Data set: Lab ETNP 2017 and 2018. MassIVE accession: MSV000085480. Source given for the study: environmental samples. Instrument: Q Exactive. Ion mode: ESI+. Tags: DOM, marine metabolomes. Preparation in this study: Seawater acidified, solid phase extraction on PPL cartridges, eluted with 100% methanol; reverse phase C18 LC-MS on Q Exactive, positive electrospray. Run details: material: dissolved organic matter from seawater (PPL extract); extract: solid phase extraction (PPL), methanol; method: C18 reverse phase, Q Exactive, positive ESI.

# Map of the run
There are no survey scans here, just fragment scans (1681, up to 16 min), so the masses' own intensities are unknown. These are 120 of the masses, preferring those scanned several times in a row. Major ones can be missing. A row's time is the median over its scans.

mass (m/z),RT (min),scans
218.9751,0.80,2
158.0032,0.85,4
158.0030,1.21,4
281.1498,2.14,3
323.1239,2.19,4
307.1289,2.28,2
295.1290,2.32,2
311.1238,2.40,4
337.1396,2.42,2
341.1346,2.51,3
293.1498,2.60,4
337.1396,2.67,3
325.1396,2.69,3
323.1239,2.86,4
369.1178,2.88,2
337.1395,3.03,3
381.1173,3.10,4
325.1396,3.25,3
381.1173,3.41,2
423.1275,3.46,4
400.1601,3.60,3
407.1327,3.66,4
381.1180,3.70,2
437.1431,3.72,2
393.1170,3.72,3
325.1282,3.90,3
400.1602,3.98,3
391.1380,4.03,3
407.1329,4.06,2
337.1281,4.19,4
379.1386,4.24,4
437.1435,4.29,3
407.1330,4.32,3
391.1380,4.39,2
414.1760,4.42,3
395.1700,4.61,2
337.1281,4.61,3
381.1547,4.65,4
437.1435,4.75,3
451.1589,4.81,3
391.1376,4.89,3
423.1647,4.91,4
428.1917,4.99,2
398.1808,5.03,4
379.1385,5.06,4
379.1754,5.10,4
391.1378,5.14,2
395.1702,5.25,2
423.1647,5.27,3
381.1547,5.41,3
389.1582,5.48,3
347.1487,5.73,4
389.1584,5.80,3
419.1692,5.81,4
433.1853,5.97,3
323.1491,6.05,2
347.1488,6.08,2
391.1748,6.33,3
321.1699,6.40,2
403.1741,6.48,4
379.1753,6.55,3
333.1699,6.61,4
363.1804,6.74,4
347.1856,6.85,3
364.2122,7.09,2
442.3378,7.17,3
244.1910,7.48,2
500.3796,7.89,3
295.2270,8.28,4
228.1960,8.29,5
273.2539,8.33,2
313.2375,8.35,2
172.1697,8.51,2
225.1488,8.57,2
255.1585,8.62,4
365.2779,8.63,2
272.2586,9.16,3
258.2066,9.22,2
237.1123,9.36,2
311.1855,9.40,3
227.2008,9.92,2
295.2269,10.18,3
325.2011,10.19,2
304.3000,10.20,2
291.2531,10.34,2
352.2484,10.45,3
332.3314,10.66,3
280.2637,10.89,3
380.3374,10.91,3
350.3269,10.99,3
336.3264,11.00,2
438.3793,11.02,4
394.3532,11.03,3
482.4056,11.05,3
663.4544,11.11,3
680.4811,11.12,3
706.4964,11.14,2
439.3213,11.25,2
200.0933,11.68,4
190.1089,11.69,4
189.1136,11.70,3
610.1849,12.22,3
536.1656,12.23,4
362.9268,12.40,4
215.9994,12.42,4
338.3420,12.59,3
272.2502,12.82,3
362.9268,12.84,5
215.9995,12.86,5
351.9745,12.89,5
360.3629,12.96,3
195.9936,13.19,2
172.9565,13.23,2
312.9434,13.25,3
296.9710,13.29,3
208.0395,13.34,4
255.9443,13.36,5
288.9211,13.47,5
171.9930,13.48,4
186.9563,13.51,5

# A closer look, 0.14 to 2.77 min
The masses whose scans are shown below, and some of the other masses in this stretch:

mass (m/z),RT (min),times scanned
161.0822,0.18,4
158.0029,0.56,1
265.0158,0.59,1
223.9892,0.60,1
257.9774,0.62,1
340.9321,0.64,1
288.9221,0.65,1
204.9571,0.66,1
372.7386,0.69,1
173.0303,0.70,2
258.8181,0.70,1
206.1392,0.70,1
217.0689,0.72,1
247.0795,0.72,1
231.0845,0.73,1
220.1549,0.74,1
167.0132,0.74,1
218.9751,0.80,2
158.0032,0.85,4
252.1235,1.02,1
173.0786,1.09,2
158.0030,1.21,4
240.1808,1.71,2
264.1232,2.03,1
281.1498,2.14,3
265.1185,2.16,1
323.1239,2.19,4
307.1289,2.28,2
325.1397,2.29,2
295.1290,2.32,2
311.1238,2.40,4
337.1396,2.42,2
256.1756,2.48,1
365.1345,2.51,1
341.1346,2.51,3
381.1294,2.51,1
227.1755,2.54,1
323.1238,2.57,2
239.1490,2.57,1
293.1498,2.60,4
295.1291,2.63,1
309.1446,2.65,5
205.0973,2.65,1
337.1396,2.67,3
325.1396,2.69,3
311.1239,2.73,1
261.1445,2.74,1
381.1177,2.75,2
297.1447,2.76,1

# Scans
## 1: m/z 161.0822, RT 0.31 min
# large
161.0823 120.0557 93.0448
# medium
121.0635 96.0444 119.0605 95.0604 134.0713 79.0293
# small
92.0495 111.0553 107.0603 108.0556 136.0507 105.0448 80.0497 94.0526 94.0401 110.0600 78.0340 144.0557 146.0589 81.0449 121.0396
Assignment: The ion is C8H9N4+.
Peaks:
- 79.0293: C4H3N2+
- 92.0495: C6H6N+
- 93.0448: C5H5N2+
- 95.0604: C5H7N2+
- 107.0603: C6H7N2+
- 108.0556: C5H6N3+
- 119.0605: C7H7N2+
- 120.0557: C6H6N3+
- 121.0635: C6H7N3+•
- 134.0713: C7H8N3+
- 161.0823: C8H9N4+ precursor

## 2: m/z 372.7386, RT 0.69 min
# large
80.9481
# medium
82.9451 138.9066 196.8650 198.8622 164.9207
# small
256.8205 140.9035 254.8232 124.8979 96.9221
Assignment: Likely inorganic or metal-containing ion.

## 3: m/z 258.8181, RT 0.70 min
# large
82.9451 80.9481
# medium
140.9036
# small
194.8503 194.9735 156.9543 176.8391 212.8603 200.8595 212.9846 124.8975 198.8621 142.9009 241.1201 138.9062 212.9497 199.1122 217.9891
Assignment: Likely inorganic or metal-containing ion.

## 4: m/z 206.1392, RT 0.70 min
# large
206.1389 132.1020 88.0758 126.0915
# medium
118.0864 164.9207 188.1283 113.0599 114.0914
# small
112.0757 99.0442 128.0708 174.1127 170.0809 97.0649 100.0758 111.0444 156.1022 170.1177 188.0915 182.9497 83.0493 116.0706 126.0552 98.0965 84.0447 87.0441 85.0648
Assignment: Likely formula C9H19NO4 ([M+H]+, ion C9H20NO4+).
Peaks:
- 83.0493: C5H7O+
- 84.0447: C4H6NO+
- 88.0758: C4H10NO+
- 97.0649: C6H9O+
- 98.0965: C6H12N+
- 99.0442: C5H7O2+
- 100.0758: C5H10NO+
- 111.0444: C6H7O2+
- 112.0757: C6H10NO+
- 113.0599: C6H9O2+
- 114.0914: C6H12NO+
- 116.0706: C5H10NO2+
- 118.0864: C5H12NO2+
- 126.0552: C6H8NO2+
- 126.0915: C7H12NO+
- 128.0708: C6H10NO2+
- 132.1020: C6H14NO2+
- 156.1022: C8H14NO2+
- 170.1177: C9H16NO2+
- 174.1127: C8H16NO3+
- 188.1283: C9H18NO3+
- 206.1389: C9H20NO4+ precursor

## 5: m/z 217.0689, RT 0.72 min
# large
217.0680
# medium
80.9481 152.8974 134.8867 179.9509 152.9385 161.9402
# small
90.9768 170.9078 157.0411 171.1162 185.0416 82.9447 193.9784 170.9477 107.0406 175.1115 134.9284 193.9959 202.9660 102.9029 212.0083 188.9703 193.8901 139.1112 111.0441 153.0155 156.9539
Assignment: Likely inorganic or metal-containing ion. This scan alone may not settle the call.

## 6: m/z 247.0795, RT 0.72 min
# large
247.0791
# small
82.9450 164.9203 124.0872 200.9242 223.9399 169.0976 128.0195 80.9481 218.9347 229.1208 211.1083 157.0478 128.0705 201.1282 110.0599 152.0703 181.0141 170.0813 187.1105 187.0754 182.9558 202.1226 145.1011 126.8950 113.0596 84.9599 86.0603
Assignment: Tentative composition C8H16NaO7+. This scan alone may not settle the call.

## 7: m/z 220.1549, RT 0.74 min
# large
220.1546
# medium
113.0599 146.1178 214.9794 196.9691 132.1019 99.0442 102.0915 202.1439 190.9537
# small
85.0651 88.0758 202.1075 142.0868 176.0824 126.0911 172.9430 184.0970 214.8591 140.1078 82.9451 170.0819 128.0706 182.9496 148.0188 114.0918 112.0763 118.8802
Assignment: Likely formula C10H21NO4 ([M+H]+, ion C10H22NO4+).
Peaks:
- 85.0651: C5H9O+
- 88.0758: C4H10NO+
- 99.0442: C5H7O2+
- 102.0915: C5H12NO+
- 112.0763: C6H10NO+
- 113.0599: C6H9O2+
- 114.0918: C6H12NO+
- 126.0911: C7H12NO+
- 132.1019: C6H14NO2+
- 140.1078: C8H14NO+
- 142.0868: C7H12NO2+
- 146.1178: C7H16NO2+
- 202.1439: C10H20NO3+
- 220.1546: C10H22NO4+ precursor

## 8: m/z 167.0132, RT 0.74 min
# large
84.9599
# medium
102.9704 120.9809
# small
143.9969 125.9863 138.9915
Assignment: Likely inorganic or metal-containing ion.

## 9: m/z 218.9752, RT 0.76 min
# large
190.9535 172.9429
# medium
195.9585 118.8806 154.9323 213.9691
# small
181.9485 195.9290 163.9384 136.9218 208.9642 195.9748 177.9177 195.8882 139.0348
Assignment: Likely inorganic or metal-containing ion.

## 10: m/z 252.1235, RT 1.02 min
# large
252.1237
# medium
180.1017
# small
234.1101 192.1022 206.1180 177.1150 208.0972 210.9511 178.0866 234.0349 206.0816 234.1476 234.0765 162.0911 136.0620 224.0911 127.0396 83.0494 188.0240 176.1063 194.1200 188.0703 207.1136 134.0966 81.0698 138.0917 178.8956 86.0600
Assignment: The ion is C13H18NO4+.
Peaks:
- 81.0698: C6H9+
- 83.0494: C5H7O+
- 86.0600: C4H8NO+
- 127.0396: C6H7O3+
- 134.0966: C9H12N+
- 138.0917: C8H12NO+
- 162.0911: C10H12NO+
- 176.1063: C11H14NO+
- 177.1150: C11H15NO+•
- 178.0866: C10H12NO2+
- 180.1017: C10H14NO2+
- 188.0703: C11H10NO2+
- 192.1022: C11H14NO2+
- 206.0816: C11H12NO3+
- 206.1180: C12H16NO2+
- 208.0972: C11H14NO3+
- 224.0911: C11H14NO4+
- 252.1237: C13H18NO4+ precursor

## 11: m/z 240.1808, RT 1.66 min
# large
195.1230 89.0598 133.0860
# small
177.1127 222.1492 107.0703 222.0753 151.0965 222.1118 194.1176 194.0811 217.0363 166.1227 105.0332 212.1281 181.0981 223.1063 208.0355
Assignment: Likely formula C10H22O5 ([M+NH4]+, ion C10H26NO5+). Likely class: Organooxygen compounds.
Peaks:
- 89.0598: C4H9O2+
- 107.0703: C4H11O3+
- 151.0965: C6H15O4+
- 177.1127: C8H17O4+
- 195.1230: C8H19O5+
Ranked candidates for C10H22O5 [M+NH4]+:
- 0.43 3,6,9,12-Tetraoxatetradecan-1-ol, CCOCCOCCOCCOCCO
- 0.57 none of these

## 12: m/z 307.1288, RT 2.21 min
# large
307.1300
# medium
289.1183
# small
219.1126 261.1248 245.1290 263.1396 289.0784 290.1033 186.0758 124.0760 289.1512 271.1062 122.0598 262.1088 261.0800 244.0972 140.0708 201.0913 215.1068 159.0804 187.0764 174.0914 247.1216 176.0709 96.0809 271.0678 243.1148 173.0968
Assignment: The ion is C15H19N2O5+.
Peaks:
- 96.0809: C6H10N+
- 122.0598: C7H8NO+
- 124.0760: C7H10NO+
- 140.0708: C7H10NO2+
- 159.0804: C11H11O+
- 173.0968: C12H13O+
- 174.0914: C11H12NO+
- 176.0709: C10H10NO2+
- 186.0758: C8H12NO4+
- 201.0913: C13H13O2+
- 215.1068: C14H15O2+
- 219.1126: C12H15N2O2+
- 244.0972: C14H14NO3+
- 245.1290: C14H17N2O2+
- 247.1216: C14H17NO3+•
- 263.1396: C14H19N2O3+
- 289.1183: C15H17N2O4+
- 290.1033: C15H16NO5+
- 307.1300: C15H19N2O5+ precursor

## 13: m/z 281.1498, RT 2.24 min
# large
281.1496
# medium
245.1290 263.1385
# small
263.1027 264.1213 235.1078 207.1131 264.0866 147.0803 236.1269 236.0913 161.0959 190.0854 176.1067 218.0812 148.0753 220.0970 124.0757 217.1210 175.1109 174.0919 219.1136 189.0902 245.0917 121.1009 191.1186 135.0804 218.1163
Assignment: The ion is C14H21N2O4+.
Peaks:
- 121.1009: C9H13+
- 124.0757: C7H10NO+
- 135.0804: C9H11O+
- 147.0803: C10H11O+
- 148.0753: C9H10NO+
- 161.0959: C11H13O+
- 174.0919: C11H12NO+
- 176.1067: C11H14NO+
- 189.0902: C12H13O2+
- 191.1186: C11H15N2O+
- 207.1131: C11H15N2O2+
- 218.0812: C12H12NO3+
- 219.1136: C12H15N2O2+
- 220.0970: C12H14NO3+
- 235.1078: C12H15N2O3+
- 236.0913: C12H14NO4+
- 245.1290: C14H17N2O2+
- 263.1385: C14H19N2O3+
- 281.1496: C14H21N2O4+ precursor
Ranked candidates for C14H20N2O4 [M+H]+:
- 0.15 NCCCC(NC(Cc1ccccc1)C(=O)O)C(=O)O
- 0.09 2,5-bis(propylamino)terephthalic acid, CCCNc1cc(C(=O)O)c(NCCC)cc1C(=O)O
- 0.76 none of these

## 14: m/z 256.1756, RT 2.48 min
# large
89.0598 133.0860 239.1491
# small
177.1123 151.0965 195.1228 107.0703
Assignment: C10H22O6, seen as [M+NH4]+; assigned to pentaethylene glycol, OCCOCCOCCOCCOCCO. Likely class: Organooxygen compounds.
Peaks:
- 89.0598: C4H9O2+
- 133.0860: C6H13O3+
- 151.0965: C6H15O4+
- 177.1123: C8H17O4+
- 195.1228: C8H19O5+
- 239.1491: C10H23O6+
Ranked candidates for C10H22O6 [M+NH4]+:
- 0.91 pentaethylene glycol, OCCOCCOCCOCCOCCO
- 0.09 none of these

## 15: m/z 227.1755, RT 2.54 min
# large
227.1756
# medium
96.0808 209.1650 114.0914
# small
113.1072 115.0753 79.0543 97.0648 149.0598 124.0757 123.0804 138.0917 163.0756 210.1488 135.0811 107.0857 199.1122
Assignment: The ion is C12H23N2O2+.
Peaks:
- 79.0543: C6H7+
- 96.0808: C6H10N+
- 97.0648: C6H9O+
- 113.1072: C6H13N2+
- 114.0914: C6H12NO+
- 115.0753: C6H11O2+
- 209.1650: C12H21N2O+
- 227.1756: C12H23N2O2+ precursor

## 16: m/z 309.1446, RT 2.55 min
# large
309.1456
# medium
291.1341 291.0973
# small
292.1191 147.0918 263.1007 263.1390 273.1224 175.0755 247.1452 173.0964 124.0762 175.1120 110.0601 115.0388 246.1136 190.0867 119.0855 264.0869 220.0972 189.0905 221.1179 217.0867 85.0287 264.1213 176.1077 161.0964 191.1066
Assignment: The ion is C15H21N2O5+.
Peaks:
- 85.0287: C4H5O2+
- 110.0601: C6H8NO+
- 115.0388: C5H7O3+
- 119.0855: C9H11+
- 124.0762: C7H10NO+
- 147.0918: C9H11N2+
- 161.0964: C11H13O+
- 173.0964: C12H13O+
- 175.0755: C11H11O2+
- 175.1120: C12H15O+
- 176.1077: C11H14NO+
- 189.0905: C12H13O2+
- 190.0867: C11H12NO2+
- 191.1066: C12H15O2+
- 217.0867: C13H13O3+
- 220.0972: C12H14NO3+
- 221.1179: C13H17O3+
- 246.1136: C14H16NO3+
- 247.1452: C14H19N2O2+
- 263.1390: C14H19N2O3+
- 264.0869: C13H14NO5+
- 291.1341: C15H19N2O4+
- 292.1191: C15H18NO5+
- 309.1456: C15H21N2O5+ precursor

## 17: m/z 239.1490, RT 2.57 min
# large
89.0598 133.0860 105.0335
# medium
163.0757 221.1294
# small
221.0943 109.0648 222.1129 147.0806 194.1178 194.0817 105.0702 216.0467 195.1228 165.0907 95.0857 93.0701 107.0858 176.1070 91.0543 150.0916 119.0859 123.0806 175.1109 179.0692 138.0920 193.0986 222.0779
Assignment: Elutes with scan 14, and together they fit one molecule, C10H22O6, as [M+NH4]+ there and [M+H]+ here. The ion is then C10H23O6+.
Peaks:
- 89.0598: C4H9O2+
- 91.0543: C7H7+
- 93.0701: C7H9+
- 95.0857: C7H11+
- 105.0335: C7H5O+
- 105.0702: C8H9+
- 107.0858: C8H11+
- 109.0648: C7H9O+
- 119.0859: C9H11+
- 133.0860: C6H13O3+
- 195.1228: C8H19O5+
Ranked candidates for C10H22O6 [M+H]+:
- 0.43 pentaethylene glycol, OCCOCCOCCOCCOCCO
- 0.57 none of these

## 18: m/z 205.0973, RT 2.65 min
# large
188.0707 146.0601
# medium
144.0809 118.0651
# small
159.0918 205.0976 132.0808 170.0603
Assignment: Putatively Tryptophan (C11H12N2O2, [M+H]+): NC(Cc1c[nH]c2ccccc12)C(=O)O The spectrum does not separate it from O=C(O)CNCc1c[nH]c2ccccc12. (Organoheterocyclic compounds > Indoles and derivatives).
Peaks:
- 118.0651: C8H8N+
- 132.0808: C9H10N+
- 144.0809: C10H10N+
- 146.0601: C9H8NO+
- 159.0918: C10H11N2+
- 170.0603: C11H8NO+
- 188.0707: C11H10NO2+
- 205.0976: C11H13N2O2+ precursor

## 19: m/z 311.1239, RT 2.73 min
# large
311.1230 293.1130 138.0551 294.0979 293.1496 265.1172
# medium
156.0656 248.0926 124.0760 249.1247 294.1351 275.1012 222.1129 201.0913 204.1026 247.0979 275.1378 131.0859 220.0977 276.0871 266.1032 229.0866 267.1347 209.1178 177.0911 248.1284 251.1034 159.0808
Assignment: The ion is C14H19N2O6+.
Peaks:
- 124.0760: C7H10NO+
- 131.0859: C10H11+
- 138.0551: C7H8NO2+
- 156.0656: C7H10NO3+
- 159.0808: C11H11O+
- 177.0911: C11H13O2+
- 201.0913: C13H13O2+
- 204.1026: C12H14NO2+
- 209.1178: C12H17O3+
- 220.0977: C12H14NO3+
- 222.1129: C12H16NO3+
- 248.0926: C13H14NO4+
- 251.1034: C12H15N2O4+
- 266.1032: C13H16NO5+
- 267.1347: C13H19N2O4+
- 276.0871: C14H14NO5+
- 293.1130: C14H17N2O5+
- 294.0979: C14H16NO6+
- 311.1230: C14H19N2O6+ precursor

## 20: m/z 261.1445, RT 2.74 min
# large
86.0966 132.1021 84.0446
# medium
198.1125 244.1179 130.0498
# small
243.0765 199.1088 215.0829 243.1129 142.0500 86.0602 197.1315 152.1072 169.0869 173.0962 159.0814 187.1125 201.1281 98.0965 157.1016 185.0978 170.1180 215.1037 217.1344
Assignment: Level 2: gamma-Glutamylleucine | C11H20N2O5 | [M+H]+ | CC(C)CC(N=C(O)CCC(N)C(=O)O)C(=O)O No standard was run, so an isomer is possible. (Carboxylic acids and derivatives).
Peaks:
- 84.0446: C4H6NO+
- 86.0602: C4H8NO+
- 86.0966: C5H12N+
- 130.0498: C5H8NO3+
- 132.1021: C6H14NO2+
- 142.0500: C6H8NO3+
- 152.1072: C9H14NO+
- 169.0869: C9H13O3+
- 170.1180: C9H16NO2+
- 198.1125: C10H16NO3+
- 244.1179: C11H18NO5+

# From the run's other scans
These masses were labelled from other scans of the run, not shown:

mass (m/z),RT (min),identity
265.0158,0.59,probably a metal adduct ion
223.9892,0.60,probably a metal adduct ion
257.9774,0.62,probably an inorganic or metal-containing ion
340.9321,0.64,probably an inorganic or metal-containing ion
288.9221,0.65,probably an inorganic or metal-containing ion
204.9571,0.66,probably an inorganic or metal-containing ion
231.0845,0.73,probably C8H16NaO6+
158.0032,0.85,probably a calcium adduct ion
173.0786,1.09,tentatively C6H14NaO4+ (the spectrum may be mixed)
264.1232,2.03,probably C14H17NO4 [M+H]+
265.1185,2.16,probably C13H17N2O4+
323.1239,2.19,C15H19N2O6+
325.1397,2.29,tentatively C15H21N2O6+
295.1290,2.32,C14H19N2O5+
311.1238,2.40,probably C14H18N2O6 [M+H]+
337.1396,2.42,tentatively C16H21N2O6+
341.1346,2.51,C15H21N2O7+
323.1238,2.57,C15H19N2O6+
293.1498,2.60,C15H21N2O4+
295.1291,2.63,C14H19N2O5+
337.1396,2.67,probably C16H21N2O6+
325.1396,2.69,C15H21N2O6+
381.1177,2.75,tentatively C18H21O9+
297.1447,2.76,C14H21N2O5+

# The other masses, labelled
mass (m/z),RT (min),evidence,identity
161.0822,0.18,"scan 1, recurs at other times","C8H9N4+ (perhaps background, or a peak's tail)"
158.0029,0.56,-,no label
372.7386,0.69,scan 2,probably an inorganic or metal-containing ion
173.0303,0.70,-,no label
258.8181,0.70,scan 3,probably an inorganic or metal-containing ion
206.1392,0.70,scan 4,probably C9H19NO4 [M+H]+
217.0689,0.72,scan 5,probably an inorganic or metal-containing ion
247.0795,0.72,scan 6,tentatively C8H16NaO7+
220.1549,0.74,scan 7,probably C10H21NO4 [M+H]+
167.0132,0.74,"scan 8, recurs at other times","probably an inorganic or metal-containing ion (perhaps background, or a peak's tail)"
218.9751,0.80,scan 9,probably an inorganic or metal-containing ion
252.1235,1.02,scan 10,C13H18NO4+
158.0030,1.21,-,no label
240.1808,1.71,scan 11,probably C10H22O5 [M+NH4]+
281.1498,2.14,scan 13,C14H21N2O4+
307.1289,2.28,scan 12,C15H19N2O5+
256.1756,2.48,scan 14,"pentaethylene glycol, C10H22O6 [M+NH4]+, usually a lab contaminant"
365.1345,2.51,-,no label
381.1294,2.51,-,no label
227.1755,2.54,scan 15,C12H23N2O2+
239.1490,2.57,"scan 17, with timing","probably [M+H]+ of the molecule that gives 256.1756 (pentaethylene glycol), usually a lab contaminant"
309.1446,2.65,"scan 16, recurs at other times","C15H21N2O5+ (perhaps background, or a peak's tail)"
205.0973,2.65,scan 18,"putatively Tryptophan or an isomer, C11H12N2O2 [M+H]+"
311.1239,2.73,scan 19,C14H19N2O6+
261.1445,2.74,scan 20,"putatively gamma-Glutamylleucine or an isomer, C11H20N2O5 [M+H]+"

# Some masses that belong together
- At 2.48 min, 2 masses probably come from one molecule, pentaethylene glycol (C10H22O6), usually a lab contaminant: 256.1756 [M+NH4]+ and 239.1490 [M+H]+.